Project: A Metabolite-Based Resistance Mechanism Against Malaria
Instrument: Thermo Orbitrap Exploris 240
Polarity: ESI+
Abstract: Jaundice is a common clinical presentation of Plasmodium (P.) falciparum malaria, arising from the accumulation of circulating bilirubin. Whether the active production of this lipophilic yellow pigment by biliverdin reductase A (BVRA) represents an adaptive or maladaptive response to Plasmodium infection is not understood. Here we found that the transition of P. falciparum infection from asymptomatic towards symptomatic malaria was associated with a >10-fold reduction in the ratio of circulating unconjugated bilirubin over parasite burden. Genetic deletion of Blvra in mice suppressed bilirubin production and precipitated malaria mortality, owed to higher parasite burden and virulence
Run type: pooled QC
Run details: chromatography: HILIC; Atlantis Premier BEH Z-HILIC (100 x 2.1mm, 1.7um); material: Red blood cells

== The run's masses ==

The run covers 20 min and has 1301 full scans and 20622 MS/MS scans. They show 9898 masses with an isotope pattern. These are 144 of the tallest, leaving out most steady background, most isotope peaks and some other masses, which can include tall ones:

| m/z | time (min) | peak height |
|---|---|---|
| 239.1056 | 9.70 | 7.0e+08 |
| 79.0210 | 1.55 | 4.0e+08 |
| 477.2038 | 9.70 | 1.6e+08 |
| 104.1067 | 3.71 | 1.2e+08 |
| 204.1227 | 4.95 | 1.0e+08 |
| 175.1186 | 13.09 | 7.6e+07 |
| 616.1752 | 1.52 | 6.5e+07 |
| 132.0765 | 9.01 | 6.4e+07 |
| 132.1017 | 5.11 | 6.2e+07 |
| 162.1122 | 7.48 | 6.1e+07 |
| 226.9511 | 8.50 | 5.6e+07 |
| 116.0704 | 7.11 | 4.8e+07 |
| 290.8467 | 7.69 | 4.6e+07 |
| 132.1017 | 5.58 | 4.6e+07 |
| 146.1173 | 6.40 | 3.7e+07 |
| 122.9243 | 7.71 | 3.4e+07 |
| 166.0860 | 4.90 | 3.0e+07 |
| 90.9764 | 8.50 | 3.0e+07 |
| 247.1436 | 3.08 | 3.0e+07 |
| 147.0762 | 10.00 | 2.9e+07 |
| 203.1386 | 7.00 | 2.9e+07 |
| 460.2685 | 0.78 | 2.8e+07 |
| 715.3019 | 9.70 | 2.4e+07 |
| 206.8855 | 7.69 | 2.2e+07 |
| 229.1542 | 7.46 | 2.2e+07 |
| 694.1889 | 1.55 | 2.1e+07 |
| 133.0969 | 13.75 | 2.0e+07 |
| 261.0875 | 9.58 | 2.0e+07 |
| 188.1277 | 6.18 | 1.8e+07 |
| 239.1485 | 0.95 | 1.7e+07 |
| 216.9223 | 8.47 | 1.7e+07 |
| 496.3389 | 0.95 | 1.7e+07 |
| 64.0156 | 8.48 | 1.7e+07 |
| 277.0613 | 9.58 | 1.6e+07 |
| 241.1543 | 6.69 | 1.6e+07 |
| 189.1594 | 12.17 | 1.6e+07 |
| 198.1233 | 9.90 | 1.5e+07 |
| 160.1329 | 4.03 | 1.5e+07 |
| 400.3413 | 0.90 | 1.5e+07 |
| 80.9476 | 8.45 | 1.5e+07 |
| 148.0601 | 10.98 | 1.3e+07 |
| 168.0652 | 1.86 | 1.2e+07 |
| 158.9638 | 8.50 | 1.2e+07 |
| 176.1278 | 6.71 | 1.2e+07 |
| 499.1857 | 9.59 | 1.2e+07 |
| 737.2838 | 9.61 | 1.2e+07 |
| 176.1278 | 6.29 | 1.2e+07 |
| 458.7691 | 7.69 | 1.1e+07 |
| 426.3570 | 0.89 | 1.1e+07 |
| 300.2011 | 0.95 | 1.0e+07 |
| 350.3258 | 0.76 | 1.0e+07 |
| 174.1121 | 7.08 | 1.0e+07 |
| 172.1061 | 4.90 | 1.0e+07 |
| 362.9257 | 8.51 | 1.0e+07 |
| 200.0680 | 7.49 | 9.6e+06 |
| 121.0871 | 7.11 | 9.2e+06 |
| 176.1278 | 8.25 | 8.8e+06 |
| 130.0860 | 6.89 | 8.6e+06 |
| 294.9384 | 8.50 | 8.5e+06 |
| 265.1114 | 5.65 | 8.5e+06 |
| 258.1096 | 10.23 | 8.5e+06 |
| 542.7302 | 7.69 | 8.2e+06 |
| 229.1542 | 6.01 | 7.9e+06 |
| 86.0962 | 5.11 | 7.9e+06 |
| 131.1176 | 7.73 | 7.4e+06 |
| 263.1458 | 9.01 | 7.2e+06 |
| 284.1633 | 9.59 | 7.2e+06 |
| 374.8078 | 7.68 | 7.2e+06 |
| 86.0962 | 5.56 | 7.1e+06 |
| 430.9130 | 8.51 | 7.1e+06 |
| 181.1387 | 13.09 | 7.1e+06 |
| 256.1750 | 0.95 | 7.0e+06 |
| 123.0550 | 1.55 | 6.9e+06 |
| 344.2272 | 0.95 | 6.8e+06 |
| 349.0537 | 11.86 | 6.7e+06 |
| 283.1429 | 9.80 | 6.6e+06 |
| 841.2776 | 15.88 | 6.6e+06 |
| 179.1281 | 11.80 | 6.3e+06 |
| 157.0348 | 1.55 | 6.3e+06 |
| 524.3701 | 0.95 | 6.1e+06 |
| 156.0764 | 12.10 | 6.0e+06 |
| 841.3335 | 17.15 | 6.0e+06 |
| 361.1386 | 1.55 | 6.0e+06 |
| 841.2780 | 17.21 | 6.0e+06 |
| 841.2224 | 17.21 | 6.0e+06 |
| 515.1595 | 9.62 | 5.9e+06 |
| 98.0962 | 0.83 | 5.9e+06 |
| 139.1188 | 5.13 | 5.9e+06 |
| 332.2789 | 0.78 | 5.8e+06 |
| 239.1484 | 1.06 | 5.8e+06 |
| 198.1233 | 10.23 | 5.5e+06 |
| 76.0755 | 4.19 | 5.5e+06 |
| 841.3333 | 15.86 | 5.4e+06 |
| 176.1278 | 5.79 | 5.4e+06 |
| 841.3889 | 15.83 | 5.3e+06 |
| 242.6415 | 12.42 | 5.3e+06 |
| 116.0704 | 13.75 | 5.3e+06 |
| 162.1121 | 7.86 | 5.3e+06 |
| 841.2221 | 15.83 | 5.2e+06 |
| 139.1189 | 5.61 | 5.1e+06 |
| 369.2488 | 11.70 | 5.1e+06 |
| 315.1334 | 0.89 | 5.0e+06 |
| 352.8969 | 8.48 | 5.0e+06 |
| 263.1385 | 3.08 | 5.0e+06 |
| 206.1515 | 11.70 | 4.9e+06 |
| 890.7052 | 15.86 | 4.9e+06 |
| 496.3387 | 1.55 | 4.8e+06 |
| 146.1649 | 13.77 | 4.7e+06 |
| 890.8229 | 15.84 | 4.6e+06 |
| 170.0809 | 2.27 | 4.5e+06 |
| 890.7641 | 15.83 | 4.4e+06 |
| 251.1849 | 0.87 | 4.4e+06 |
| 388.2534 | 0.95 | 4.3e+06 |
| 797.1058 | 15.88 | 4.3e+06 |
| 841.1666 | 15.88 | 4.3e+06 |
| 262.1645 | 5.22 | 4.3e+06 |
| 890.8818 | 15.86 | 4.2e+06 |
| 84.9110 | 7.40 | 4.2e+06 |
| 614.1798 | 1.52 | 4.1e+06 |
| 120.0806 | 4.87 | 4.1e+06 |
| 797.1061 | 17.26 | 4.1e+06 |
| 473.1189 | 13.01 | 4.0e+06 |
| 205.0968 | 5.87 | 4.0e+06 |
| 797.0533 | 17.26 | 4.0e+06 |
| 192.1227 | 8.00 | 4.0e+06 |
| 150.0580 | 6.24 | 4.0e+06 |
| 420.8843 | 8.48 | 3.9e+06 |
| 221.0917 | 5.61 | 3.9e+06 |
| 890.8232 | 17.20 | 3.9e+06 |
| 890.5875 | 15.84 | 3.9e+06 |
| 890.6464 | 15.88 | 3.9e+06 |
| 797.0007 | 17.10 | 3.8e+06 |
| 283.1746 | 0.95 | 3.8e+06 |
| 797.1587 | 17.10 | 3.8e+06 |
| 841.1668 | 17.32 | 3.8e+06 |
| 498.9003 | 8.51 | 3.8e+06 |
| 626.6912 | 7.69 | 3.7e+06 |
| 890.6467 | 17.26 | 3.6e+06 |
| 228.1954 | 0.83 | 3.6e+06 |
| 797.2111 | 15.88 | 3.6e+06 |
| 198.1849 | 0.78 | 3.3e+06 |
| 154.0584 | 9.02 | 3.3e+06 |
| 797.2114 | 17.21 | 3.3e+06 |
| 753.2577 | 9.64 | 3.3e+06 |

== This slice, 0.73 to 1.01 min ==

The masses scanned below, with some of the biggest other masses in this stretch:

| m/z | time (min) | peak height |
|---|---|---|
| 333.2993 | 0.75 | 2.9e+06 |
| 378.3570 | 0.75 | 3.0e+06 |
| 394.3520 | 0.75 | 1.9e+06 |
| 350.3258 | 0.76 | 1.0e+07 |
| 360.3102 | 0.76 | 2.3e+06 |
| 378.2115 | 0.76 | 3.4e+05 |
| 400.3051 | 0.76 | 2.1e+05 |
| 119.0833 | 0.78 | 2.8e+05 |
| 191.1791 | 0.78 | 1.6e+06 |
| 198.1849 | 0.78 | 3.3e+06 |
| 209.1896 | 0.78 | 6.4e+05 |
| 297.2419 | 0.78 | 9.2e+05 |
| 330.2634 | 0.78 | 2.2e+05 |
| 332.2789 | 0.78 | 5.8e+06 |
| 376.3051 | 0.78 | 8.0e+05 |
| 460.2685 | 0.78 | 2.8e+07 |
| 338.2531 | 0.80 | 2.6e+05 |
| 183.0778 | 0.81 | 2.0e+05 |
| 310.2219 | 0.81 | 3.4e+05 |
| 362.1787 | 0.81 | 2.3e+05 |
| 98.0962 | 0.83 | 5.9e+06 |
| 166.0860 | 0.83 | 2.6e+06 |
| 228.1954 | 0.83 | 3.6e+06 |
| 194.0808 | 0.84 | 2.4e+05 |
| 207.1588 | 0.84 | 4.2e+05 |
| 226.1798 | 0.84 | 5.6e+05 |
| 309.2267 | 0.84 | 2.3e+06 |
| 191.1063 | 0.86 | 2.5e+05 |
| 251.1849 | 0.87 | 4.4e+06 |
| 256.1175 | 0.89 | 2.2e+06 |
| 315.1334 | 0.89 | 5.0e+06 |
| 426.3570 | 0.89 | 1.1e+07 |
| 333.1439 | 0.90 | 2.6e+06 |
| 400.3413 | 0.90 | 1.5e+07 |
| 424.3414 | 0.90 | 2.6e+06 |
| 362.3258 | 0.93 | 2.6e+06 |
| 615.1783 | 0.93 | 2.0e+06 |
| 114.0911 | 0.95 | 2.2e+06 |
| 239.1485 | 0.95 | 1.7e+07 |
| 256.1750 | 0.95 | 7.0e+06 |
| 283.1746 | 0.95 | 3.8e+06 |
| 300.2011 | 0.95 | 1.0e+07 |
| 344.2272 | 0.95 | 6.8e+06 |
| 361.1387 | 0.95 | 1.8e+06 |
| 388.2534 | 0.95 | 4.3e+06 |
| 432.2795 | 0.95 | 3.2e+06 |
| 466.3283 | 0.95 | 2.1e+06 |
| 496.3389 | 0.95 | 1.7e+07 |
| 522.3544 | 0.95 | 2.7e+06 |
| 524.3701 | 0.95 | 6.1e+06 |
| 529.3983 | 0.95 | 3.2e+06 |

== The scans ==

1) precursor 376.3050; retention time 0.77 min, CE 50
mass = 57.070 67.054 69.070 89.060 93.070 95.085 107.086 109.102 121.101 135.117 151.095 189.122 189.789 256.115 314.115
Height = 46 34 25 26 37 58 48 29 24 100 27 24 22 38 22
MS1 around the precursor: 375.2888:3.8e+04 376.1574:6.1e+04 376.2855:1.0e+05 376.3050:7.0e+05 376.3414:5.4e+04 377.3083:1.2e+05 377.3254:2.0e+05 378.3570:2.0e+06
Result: Composition C20H42NO5+; not identified further.
Fragment ions: 135.117 C10H15+ | 121.101 C9H13+ | 109.102 C8H13+ | 107.086 C8H11+ | 95.085 C7H11+ | 93.070 C7H9+ | 69.070 C5H9+ | 67.054 C5H7+ | 57.070 C4H9+

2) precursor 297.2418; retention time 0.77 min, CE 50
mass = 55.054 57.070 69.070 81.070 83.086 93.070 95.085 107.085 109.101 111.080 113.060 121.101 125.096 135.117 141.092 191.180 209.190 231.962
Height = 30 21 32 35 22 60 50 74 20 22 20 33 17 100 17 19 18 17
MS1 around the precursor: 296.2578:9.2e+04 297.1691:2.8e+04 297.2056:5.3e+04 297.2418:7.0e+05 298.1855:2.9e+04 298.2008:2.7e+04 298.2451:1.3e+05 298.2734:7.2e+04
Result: Composition C18H33O3+; not identified further.
Fragment ions: 209.190 C14H25O+ loss of C4H8O2 | 191.180 C14H23+ | 141.092 C8H13O2+ | 135.117 C10H15+ | 125.096 C8H13O+ | 121.101 C9H13+ | 113.060 C6H9O2+ | 111.080 C7H11O+ | 109.101 C8H13+ | 107.085 C8H11+ | 95.085 C7H11+ | 93.070 C7H9+ | 83.086 C6H11+ | 81.070 C6H9+ | 69.070 C5H9+ | 57.070 C4H9+ | 55.054 C4H7+

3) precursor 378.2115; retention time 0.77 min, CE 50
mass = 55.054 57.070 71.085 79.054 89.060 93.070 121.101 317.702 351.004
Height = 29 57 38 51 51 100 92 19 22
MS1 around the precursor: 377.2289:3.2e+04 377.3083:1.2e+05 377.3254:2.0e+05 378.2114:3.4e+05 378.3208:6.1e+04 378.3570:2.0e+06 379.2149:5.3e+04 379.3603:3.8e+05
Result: C17H32NO8+; most likely C17H28O8 as [M+NH4]+. No structure assigned.
Fragment ions: 121.101 C9H13+ | 93.070 C7H9+ | 89.060 C4H9O2+ | 79.054 C6H7+ | 71.085 C5H11+ | 57.070 C4H9+ | 55.054 C4H7+

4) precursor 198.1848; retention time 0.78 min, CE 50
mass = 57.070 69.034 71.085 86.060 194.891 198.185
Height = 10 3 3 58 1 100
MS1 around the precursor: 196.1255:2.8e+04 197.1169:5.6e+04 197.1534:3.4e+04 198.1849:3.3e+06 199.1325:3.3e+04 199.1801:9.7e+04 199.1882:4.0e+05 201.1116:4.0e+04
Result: C12H24NO+; most likely C12H23NO as [M+H]+. No structure assigned. Class: Pyrrolidines.
Ranked candidates for C12H23NO [M+H]+: N-Octyl-2-pyrrolidone, CCCCCCCCN1CCCC1=O 0.14 | none of these 0.86
Fragment ions: 198.185 C12H24NO+ precursor | 86.060 C4H8NO+ | 71.085 C5H11+ | 69.034 C4H5O+ | 57.070 C4H9+

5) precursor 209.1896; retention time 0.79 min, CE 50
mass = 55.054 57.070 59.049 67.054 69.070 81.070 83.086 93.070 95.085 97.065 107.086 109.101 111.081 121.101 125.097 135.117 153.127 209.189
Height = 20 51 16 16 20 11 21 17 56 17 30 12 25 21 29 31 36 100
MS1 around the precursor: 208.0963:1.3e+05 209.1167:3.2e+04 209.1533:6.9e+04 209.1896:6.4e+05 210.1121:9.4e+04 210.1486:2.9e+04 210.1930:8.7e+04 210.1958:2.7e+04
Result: Elutes with scan 2, whose fragments include this mass, so it may be a piece broken off in the ion source. From this scan alone: Composition C14H25O+; not identified further.
Fragment ions: 209.189 C14H25O+ precursor | 153.127 C10H17O+ loss of C4H8 | 135.117 C10H15+ loss of C4H10O | 125.097 C8H13O+ loss of C6H12 | 121.101 C9H13+ loss of C5H12O | 111.081 C7H11O+ loss of C7H14 | 109.101 C8H13+ | 107.086 C8H11+ | 97.065 C6H9O+ | 95.085 C7H11+ | 93.070 C7H9+ | 83.086 C6H11+ | 81.070 C6H9+ | 69.070 C5H9+ | 67.054 C5H7+ | 59.049 C3H7O+ | 57.070 C4H9+ | 55.054 C4H7+

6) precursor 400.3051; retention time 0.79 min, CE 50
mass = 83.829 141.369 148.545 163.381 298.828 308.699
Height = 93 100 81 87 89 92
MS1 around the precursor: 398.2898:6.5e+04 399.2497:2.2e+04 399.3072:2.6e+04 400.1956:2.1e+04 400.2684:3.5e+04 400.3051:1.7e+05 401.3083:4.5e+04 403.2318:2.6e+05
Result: Best ion formula, uncertain: C22H42NO5+. A better scan would help confirm this. Some main peaks are unassigned, so the spectrum may be mixed.

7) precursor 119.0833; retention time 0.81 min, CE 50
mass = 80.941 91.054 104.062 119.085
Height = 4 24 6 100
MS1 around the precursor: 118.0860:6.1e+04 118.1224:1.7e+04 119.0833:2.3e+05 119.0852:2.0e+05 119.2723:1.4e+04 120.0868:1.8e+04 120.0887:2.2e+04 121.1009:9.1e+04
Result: Best ion formula, uncertain: C9H11+.
Fragment ions: 119.085 C9H11+ precursor | 104.062 C8H8+• | 91.054 C7H7+ loss of C2H4

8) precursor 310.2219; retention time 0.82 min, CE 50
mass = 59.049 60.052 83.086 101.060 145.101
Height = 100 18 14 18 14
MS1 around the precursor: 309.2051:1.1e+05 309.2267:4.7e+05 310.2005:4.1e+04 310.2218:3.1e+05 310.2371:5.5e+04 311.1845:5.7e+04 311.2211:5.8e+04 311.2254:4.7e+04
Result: Composition C14H32NO6+; not identified further.
Fragment ions: 145.101 C11H13+ | 101.060 C5H9O2+ | 83.086 C6H11+ | 59.049 C3H7O+

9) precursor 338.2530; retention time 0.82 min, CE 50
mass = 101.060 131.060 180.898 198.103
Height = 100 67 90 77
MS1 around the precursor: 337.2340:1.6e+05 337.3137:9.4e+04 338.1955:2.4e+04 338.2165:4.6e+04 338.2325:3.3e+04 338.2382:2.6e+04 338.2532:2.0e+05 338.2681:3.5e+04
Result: Composition C16H36NO6+; not identified further. A better scan would help confirm this. Some main peaks are unassigned, so the spectrum may be mixed.

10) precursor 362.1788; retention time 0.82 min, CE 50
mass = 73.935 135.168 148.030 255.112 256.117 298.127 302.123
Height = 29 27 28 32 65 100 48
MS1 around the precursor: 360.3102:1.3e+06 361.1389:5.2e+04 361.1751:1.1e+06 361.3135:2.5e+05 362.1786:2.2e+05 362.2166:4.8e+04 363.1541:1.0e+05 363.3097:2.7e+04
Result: Best ion formula, uncertain: C16H28NO8+. A better scan would help confirm this.

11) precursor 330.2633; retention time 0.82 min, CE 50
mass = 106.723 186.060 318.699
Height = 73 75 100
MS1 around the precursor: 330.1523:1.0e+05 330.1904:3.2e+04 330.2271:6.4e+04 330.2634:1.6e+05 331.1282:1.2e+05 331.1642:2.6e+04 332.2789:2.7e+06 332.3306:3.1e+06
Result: Best ion formula, uncertain: C18H36NO4+. Another ion of the same compound would help confirm this. Some main peaks are unassigned, so the spectrum may be mixed. The spectrum may be mixed.

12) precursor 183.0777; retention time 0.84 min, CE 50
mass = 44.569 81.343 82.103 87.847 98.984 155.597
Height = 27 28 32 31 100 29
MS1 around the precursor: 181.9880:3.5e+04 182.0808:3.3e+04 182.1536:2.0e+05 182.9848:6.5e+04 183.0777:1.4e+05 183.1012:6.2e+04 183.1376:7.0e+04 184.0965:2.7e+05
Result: Composition C6H16O4P+; not identified further. A better scan would help confirm this. Some main peaks are unassigned, so the spectrum may be mixed. The spectrum may be mixed.

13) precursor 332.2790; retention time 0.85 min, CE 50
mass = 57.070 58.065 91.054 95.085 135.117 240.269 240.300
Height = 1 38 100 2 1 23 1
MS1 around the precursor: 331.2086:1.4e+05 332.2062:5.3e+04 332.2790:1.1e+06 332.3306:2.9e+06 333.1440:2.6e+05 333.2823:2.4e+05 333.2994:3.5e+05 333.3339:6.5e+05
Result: Composition C18H38NO4+; not identified further. Class: Fatty Acyls.
Fragment ions: 240.269 C16H34N+ loss of C2H4O4 | 91.054 C7H7+

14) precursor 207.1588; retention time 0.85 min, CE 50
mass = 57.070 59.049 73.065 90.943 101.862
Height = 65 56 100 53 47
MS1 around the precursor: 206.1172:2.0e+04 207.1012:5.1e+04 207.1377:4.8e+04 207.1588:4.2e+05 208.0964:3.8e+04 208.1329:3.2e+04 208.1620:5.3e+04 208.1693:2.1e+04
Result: Composition C10H23O4+; not identified further. Class: Organooxygen compounds.
Fragment ions: 73.065 C4H9O+ | 59.049 C3H7O+ | 57.070 C4H9+

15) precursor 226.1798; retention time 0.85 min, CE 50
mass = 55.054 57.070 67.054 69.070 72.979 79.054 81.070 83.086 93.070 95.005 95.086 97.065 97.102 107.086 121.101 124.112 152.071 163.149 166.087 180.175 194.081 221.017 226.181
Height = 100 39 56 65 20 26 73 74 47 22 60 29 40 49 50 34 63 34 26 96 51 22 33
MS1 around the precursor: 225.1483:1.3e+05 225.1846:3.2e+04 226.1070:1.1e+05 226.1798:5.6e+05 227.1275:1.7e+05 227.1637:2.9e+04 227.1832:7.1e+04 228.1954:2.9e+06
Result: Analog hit: FA 13:1;O2 | [M+H-H2O]+ | delta -0.9840 | +HN -O. Ion formula C13H24NO2+. Likely change: O replaced by NH (such as acid to amide). The link is tentative.
Fragment ions: 226.181 C13H24NO2+ precursor | 180.175 C12H22N+ loss of CH2O2 | 163.149 C12H19+ loss of CH5NO2 | 124.112 C8H14N+ | 121.101 C9H13+ | 107.086 C8H11+ | 97.102 C7H13+ | 97.065 C6H9O+ | 95.086 C7H11+ | 93.070 C7H9+ | 83.086 C6H11+ | 81.070 C6H9+ | 79.054 C6H7+ | 69.070 C5H9+ | 67.054 C5H7+ | 57.070 C4H9+ | 55.054 C4H7+

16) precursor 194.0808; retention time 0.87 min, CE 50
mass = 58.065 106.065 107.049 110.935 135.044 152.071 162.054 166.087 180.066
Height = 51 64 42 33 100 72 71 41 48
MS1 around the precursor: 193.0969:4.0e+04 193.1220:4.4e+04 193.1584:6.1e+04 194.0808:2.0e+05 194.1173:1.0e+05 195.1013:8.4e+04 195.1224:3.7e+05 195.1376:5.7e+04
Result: Composition C10H12NO3+; not identified further.
Fragment ions: 166.087 C9H12NO2+ loss of CO | 162.054 C9H8NO2+ loss of CH4O | 152.071 C8H10NO2+ loss of C2H2O | 135.044 C8H7O2+ loss of C2H5NO | 107.049 C7H7O+ loss of C3H5NO2 | 106.065 C7H8N+ loss of C3H4O3 | 58.065 C3H8N+

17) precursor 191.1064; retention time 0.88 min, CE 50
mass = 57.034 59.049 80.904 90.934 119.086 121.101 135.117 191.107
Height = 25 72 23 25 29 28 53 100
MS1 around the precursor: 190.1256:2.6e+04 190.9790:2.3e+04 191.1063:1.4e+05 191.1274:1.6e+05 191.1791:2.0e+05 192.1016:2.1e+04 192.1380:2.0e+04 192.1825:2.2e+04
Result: Composition C12H15O2+; not identified further. Possibly formed in the source.
Fragment ions: 191.107 C12H15O2+ precursor | 135.117 C10H15+ loss of C2O2 | 121.101 C9H13+ loss of C3H2O2 | 119.086 C9H11+ loss of C3H4O2 | 59.049 C3H7O+ | 57.034 C3H5O+

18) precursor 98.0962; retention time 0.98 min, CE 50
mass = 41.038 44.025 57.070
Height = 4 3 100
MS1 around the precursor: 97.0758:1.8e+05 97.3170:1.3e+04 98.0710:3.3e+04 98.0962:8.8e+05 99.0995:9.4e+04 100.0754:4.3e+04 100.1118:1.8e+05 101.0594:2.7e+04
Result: Composition C6H12N+; not identified further.
Fragment ions: 57.070 C4H9+ loss of C2H3N | 41.038 C3H5+ loss of C3H7N

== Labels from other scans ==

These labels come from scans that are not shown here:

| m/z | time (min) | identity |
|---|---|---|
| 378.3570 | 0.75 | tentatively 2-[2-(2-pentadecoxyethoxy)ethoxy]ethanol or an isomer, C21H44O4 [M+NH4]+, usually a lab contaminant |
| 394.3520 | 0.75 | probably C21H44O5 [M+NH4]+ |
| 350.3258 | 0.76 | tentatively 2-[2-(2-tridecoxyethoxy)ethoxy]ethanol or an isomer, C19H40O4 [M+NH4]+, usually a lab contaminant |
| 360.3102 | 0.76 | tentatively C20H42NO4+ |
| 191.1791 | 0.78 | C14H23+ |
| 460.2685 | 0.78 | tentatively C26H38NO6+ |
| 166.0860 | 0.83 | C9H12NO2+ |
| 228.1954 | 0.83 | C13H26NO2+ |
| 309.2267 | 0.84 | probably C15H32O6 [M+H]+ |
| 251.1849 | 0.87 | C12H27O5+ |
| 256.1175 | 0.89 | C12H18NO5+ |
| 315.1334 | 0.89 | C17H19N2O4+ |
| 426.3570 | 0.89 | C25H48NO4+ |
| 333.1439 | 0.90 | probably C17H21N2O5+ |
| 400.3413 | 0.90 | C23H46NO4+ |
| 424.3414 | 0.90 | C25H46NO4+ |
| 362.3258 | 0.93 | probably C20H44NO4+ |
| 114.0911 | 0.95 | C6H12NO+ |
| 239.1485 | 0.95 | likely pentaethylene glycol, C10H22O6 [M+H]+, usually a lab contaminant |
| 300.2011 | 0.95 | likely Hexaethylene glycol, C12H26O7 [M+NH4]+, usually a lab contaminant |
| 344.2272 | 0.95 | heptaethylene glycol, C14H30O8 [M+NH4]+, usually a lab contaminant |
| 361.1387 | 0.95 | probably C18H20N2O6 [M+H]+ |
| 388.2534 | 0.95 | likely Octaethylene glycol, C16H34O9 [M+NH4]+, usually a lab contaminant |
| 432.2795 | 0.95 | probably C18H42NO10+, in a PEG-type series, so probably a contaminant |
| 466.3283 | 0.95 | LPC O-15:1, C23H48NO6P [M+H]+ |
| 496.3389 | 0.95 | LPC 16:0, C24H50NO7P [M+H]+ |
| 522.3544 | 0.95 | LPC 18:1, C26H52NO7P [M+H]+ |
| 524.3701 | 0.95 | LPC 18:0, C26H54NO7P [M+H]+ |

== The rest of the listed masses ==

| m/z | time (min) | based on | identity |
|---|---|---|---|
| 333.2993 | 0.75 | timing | probably [M+H]+ of the molecule that gives 350.3258 (tentatively 2-[2-(2-tridecoxyethoxy)ethoxy]ethanol or an isomer), usually a lab contaminant |
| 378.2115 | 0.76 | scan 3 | probably C17H28O8 [M+NH4]+ |
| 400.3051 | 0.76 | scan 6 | tentatively C22H42NO5+ (the spectrum may be mixed) |
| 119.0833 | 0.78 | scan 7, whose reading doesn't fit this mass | unknown |
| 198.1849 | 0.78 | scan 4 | probably C12H23NO [M+H]+ |
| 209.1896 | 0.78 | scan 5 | C14H25O+ |
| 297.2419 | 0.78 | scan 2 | C18H33O3+ |
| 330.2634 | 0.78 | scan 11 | tentatively C18H36NO4+ (the spectrum may be mixed) |
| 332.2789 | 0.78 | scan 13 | C18H38NO4+ |
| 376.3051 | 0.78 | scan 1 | C20H42NO5+ |
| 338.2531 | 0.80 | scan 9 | probably C16H36NO6+ (the spectrum may be mixed) |
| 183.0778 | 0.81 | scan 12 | probably C6H16O4P+ (the spectrum may be mixed) |
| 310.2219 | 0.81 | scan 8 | C14H32NO6+ |
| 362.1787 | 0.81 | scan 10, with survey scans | probably an isotope peak of 361.1752, and not the ion that its scan alone suggests |
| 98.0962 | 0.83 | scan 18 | C6H12N+ |
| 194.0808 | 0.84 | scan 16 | C10H12NO3+ |
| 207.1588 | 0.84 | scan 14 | C10H23O4+ |
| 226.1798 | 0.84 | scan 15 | C13H24NO2+ |
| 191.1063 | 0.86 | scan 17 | C12H15O2+ |
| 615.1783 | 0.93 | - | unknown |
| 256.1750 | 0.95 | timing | probably [M+NH4]+ of the molecule that gives 239.1485 (likely pentaethylene glycol), usually a lab contaminant |
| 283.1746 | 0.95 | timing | probably [M+H]+ of the molecule that gives 300.2011 (likely Hexaethylene glycol), usually a lab contaminant |
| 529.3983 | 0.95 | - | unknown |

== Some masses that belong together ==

- At 0.76 min, 2 masses probably come from one molecule, tentatively 2-[2-(2-tridecoxyethoxy)ethoxy]ethanol or an isomer (C19H40O4), usually a lab contaminant: 350.3258 [M+NH4]+ and 333.2993 [M+H]+.
- At 0.95 min, 2 masses probably come from one molecule, likely pentaethylene glycol (C10H22O6), usually a lab contaminant: 239.1485 [M+H]+ and 256.1750 [M+NH4]+.
- At 0.95 min, 2 masses probably come from one molecule, likely Hexaethylene glycol (C12H26O7), usually a lab contaminant: 300.2011 [M+NH4]+ and 283.1746 [M+H]+.